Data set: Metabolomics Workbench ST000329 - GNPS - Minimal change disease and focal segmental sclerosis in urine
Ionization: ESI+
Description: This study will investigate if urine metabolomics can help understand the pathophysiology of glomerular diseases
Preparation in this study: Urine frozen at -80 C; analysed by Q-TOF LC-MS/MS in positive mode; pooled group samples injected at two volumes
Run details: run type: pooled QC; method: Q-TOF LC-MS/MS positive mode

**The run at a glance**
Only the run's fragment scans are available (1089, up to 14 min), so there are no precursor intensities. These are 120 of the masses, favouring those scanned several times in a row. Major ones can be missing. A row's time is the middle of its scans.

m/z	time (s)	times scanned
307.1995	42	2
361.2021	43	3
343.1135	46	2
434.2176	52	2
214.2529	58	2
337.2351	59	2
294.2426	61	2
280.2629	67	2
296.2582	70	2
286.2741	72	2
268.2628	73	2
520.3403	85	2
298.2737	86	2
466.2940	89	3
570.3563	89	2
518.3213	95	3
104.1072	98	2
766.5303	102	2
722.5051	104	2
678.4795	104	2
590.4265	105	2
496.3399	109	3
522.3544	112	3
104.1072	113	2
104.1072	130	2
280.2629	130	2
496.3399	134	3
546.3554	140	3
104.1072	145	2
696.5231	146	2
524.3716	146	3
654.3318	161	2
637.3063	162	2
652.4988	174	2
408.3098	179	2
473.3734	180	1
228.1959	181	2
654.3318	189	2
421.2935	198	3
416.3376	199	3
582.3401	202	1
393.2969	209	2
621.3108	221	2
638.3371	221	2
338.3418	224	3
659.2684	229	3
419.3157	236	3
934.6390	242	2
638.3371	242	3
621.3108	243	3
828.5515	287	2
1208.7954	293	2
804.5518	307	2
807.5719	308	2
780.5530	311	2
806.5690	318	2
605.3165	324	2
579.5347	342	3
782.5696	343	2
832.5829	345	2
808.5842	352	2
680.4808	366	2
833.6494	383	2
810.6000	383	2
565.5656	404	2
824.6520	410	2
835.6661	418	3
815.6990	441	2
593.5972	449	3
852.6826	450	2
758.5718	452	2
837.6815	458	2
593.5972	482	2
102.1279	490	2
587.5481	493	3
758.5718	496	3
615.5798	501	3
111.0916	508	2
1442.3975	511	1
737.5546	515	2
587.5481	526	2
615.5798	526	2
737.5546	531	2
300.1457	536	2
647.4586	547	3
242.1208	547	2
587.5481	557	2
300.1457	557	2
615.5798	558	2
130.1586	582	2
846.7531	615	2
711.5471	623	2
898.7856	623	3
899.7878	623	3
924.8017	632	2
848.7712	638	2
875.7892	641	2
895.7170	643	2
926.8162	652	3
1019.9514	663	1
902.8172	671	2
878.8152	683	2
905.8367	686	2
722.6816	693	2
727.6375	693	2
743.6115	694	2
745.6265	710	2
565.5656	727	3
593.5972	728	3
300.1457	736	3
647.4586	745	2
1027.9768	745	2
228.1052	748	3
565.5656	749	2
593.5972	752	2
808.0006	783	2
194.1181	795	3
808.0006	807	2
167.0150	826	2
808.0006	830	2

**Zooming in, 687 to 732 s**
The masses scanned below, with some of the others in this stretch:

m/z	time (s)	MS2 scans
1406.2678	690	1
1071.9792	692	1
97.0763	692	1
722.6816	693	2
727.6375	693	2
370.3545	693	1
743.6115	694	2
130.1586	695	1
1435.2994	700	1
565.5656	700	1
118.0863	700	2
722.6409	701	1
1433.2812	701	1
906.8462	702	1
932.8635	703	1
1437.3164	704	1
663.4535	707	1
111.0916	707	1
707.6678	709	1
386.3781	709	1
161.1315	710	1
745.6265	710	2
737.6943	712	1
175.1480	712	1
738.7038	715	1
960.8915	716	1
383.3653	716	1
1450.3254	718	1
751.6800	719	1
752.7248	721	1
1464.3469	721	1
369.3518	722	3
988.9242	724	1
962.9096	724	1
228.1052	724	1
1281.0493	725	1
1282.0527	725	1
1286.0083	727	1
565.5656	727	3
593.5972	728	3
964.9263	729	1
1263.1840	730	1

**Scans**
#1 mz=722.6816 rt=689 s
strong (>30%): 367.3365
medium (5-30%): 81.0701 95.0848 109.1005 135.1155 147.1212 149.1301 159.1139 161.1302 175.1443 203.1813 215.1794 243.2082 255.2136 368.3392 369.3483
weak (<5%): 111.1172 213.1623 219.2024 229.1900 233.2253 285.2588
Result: Ion formula C49H88NO2+; adduct and structure open. A better scan would help confirm this.

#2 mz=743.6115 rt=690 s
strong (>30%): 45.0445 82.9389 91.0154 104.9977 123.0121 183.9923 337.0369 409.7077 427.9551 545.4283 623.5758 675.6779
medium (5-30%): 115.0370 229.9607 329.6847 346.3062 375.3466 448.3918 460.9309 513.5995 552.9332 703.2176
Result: Tentative composition C49H84KO2+. Another ion of the same compound would help confirm this. Some main peaks are unassigned, so the spectrum may be mixed.

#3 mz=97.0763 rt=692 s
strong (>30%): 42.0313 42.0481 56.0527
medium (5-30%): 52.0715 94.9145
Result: Ion formula C5H9N2+; adduct and structure open. A better scan would help confirm this. Some main peaks are unassigned, so the spectrum may be mixed.

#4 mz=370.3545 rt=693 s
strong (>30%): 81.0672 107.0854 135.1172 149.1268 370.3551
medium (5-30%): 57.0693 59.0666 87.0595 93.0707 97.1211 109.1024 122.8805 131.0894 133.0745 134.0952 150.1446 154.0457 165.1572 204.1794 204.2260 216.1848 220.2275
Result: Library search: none. No formula scored well. Small ions: 134.0952 C9H12N+, 107.0854 C8H11+, 57.0693 C4H9+.

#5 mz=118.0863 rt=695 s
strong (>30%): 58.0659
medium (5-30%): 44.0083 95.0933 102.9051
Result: Ion formula C5H12NO2+; adduct and structure open.
Peak formulas, by exact mass: 58.0659: C3H8N+ loss of C2H4O2

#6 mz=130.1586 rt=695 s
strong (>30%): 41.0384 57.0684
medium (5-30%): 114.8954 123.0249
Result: Ion formula C8H20N+; adduct and structure open.

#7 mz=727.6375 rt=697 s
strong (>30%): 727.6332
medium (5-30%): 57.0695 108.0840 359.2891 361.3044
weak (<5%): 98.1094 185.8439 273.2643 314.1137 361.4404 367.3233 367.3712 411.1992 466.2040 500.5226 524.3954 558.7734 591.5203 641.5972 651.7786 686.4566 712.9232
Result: C49H84NaO2+; most likely C49H84O2 as [M+Na]+. No structure assigned. Another ion of the same compound would help confirm this.
Peak formulas, by exact mass: 57.0695: C4H9+ | 359.2891: C22H40NaO2+ | 361.3044: C22H42NaO2+ | 727.6332: precursor

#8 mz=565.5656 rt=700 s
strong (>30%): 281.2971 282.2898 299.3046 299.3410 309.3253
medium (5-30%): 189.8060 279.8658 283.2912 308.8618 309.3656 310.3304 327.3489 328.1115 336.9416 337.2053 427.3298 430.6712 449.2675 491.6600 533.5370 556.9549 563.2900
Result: Tentative composition C36H73N2O2+.
Chance of each structure for C36H72N2O2 [M+H]+: 0.13 N-[2-(hexadecanoylamino)ethyl]octadecanamide, CCCCCCCCCCCCCCCCCC(=O)NCCNC(=O)CCCCCCCCCCCCCCC | 0.87 something else
Peak formulas, by exact mass: 299.3046: C18H39N2O+ | 299.3410: C19H43N2+ | 309.3253: C20H41N2+ | 533.5370: C35H69N2O+ loss of CH4O

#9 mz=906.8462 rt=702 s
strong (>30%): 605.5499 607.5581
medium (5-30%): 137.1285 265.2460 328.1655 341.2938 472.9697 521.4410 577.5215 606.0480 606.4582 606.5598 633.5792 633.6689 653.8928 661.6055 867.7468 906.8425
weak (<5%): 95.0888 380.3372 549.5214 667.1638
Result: C57H112NO6+; most likely C57H108O6 as [M+NH4]+. No structure assigned.

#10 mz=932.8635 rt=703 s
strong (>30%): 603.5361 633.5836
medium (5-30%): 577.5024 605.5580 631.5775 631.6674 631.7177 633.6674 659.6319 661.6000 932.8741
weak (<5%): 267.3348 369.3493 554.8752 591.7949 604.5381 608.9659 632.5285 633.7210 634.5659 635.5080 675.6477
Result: Level 3: TG 56:2 | C59H110O6 | [M+NH4]+.
Peak formulas, by exact mass: 369.3493: C27H45+ | 659.6319: C44H83O3+

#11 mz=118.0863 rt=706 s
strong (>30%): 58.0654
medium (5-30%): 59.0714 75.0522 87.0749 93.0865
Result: Ion formula C5H12NO2+; adduct and structure open.
Peak formulas, by exact mass: 58.0654: C3H8N+ loss of C2H4O2

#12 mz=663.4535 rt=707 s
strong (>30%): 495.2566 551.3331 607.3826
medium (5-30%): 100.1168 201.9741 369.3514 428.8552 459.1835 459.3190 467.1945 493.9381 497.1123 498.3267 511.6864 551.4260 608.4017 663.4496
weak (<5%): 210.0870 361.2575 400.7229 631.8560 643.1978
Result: Ion formula C42H64O4P+; adduct and structure open. Some main peaks are unassigned, so the spectrum may be mixed.

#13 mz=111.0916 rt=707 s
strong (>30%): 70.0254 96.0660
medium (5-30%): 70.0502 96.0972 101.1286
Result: Ion formula C6H11N2+; adduct and structure open. Some main peaks are unassigned, so the spectrum may be mixed.

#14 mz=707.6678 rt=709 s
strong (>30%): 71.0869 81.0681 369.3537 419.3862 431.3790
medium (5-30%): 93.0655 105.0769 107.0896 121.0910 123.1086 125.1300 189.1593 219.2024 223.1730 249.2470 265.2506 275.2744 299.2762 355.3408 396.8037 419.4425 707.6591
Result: Tentative composition C49H87O2+. A better scan would help confirm this. Some main peaks are unassigned, so the spectrum may be mixed.

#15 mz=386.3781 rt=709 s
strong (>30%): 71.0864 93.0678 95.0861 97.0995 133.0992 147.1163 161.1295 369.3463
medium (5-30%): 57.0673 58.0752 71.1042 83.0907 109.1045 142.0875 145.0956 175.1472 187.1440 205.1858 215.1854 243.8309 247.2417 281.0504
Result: Ion formula C27H48N+; adduct and structure open. Some main peaks are unassigned, so the spectrum may be mixed.

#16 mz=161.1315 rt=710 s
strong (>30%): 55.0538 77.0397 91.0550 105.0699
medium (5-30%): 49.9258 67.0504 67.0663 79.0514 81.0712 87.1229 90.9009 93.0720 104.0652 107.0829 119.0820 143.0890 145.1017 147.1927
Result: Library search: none. No formula scored well. Small ions: 105.0699 C8H9+, 55.0538 C4H7+.

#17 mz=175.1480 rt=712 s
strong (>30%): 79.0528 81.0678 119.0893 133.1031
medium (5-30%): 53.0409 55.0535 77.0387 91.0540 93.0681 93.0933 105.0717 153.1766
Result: Tentative composition C13H19+. A better scan would help confirm this. Some main peaks are unassigned, so the spectrum may be mixed.

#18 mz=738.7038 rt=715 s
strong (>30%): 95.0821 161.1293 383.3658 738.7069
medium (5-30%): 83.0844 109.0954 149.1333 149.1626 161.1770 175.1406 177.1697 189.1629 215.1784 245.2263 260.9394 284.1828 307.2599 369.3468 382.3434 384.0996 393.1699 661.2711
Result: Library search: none. No formula scored well. Small ions: 83.0844 C6H11+.

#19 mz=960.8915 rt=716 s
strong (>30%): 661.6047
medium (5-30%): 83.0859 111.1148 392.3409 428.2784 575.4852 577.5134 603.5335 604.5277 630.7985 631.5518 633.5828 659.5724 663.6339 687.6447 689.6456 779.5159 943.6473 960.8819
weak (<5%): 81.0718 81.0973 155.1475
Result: triacylglycerol; TG 58:2; C61H114O6; [M+NH4]+.
Peak formulas, by exact mass: 83.0859: C6H11+ | 603.5335: C39H71O4+ | 604.5277: C38H70NO4+ | 687.6447: C42H87O6+ | 960.8819: precursor

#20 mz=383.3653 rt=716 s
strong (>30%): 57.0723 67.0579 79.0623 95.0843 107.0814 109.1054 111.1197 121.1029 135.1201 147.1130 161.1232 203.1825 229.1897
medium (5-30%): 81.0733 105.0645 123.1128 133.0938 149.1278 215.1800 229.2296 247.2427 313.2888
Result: Tentative composition C23H47N2O2+. The call may need more than this one scan. Some main peaks are unassigned, so the spectrum may be mixed.

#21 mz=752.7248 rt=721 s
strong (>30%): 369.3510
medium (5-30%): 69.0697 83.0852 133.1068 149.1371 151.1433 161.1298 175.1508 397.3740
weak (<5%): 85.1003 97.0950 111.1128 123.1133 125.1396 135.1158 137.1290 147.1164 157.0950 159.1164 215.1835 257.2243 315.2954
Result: [M+NH4]+ of CE 24:1, C51H90O2 (rule-based lipid annotation).
Peak formulas, by exact mass: 69.0697: C5H9+ | 83.0852: C6H11+ | 147.1164: C11H15+ | 159.1164: C12H15+ | 369.3510: C27H45+

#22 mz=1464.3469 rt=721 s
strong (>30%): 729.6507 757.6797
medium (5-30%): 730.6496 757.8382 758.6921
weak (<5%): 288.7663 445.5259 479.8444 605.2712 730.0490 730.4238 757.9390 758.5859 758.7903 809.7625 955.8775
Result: Tentative composition C100H176NaO4+. Another ion of the same compound would help confirm this. Some main peaks are unassigned, so the spectrum may be mixed.

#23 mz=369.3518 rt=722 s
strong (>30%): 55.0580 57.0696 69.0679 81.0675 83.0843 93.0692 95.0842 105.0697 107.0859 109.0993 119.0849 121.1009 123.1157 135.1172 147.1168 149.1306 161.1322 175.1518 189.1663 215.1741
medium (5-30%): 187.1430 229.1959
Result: Ion formula C27H45+; adduct and structure open. May be an in-source fragment.
Peak formulas, by exact mass: 57.0696: C4H9+ | 83.0843: C6H11+ | 93.0692: C7H9+ | 95.0842: C7H11+ | 105.0697: C8H9+ | 107.0859: C8H11+ | 119.0849: C9H11+ | 121.1009: C9H13+ | 123.1157: C9H15+ | 147.1168: C11H15+ | 161.1322: C12H17+

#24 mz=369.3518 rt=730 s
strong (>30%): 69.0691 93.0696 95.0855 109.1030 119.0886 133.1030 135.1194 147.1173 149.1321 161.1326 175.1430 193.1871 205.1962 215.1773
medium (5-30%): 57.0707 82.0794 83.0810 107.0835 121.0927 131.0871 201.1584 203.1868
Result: Ion formula C27H45+; adduct and structure open. Some main peaks are unassigned, so the spectrum may be mixed.

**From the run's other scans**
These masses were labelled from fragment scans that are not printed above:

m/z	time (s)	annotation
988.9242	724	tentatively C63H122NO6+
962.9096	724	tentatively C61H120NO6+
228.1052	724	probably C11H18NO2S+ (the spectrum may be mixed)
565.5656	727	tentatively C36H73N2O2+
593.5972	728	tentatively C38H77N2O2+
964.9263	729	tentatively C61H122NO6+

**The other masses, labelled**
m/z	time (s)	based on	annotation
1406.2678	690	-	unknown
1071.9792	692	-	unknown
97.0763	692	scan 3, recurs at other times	probably C5H9N2+ (the spectrum may be mixed) (perhaps background, or a peak's tail)
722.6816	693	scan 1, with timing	probably [M+NH4]+ of the molecule that gives 727.6375 (C49H84O2)
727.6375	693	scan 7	probably C49H84O2 [M+Na]+
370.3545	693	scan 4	unknown
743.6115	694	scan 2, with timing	probably [M+K]+ of the molecule that gives 727.6375 (C49H84O2)
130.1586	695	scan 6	probably C8H20N+
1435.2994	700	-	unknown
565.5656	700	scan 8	tentatively C36H73N2O2+
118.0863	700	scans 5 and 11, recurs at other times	C5H12NO2+ (perhaps background, or a peak's tail)
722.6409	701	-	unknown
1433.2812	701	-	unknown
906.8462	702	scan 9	probably C57H108O6 [M+NH4]+
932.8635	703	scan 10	TG 56:2, C59H110O6 [M+NH4]+
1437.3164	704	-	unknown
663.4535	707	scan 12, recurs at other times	probably C42H64O4P+ (the spectrum may be mixed) (perhaps background, or a peak's tail)
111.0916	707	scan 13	probably C6H11N2+ (the spectrum may be mixed)
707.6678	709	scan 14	tentatively C49H87O2+ (the spectrum may be mixed)
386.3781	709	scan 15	probably C27H48N+ (the spectrum may be mixed)
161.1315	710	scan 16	unknown
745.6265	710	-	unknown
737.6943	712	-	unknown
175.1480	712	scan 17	tentatively C13H19+ (the spectrum may be mixed)
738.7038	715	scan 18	unknown
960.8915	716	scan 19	TG 58:2, C61H114O6 [M+NH4]+
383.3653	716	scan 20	tentatively C23H47N2O2+ (the spectrum may be mixed)
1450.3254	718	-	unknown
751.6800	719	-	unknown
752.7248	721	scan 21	CE 24:1, C51H90O2 [M+NH4]+
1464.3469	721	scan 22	tentatively C100H176NaO4+ (the spectrum may be mixed)
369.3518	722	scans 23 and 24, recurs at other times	C27H45+ (perhaps background, or a peak's tail)
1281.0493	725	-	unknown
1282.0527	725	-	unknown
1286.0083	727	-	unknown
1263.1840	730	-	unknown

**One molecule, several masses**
- At 693 s, 3 masses probably come from one molecule, C49H84O2: 727.6375 [M+Na]+, 722.6816 [M+NH4]+ and 743.6115 [M+K]+.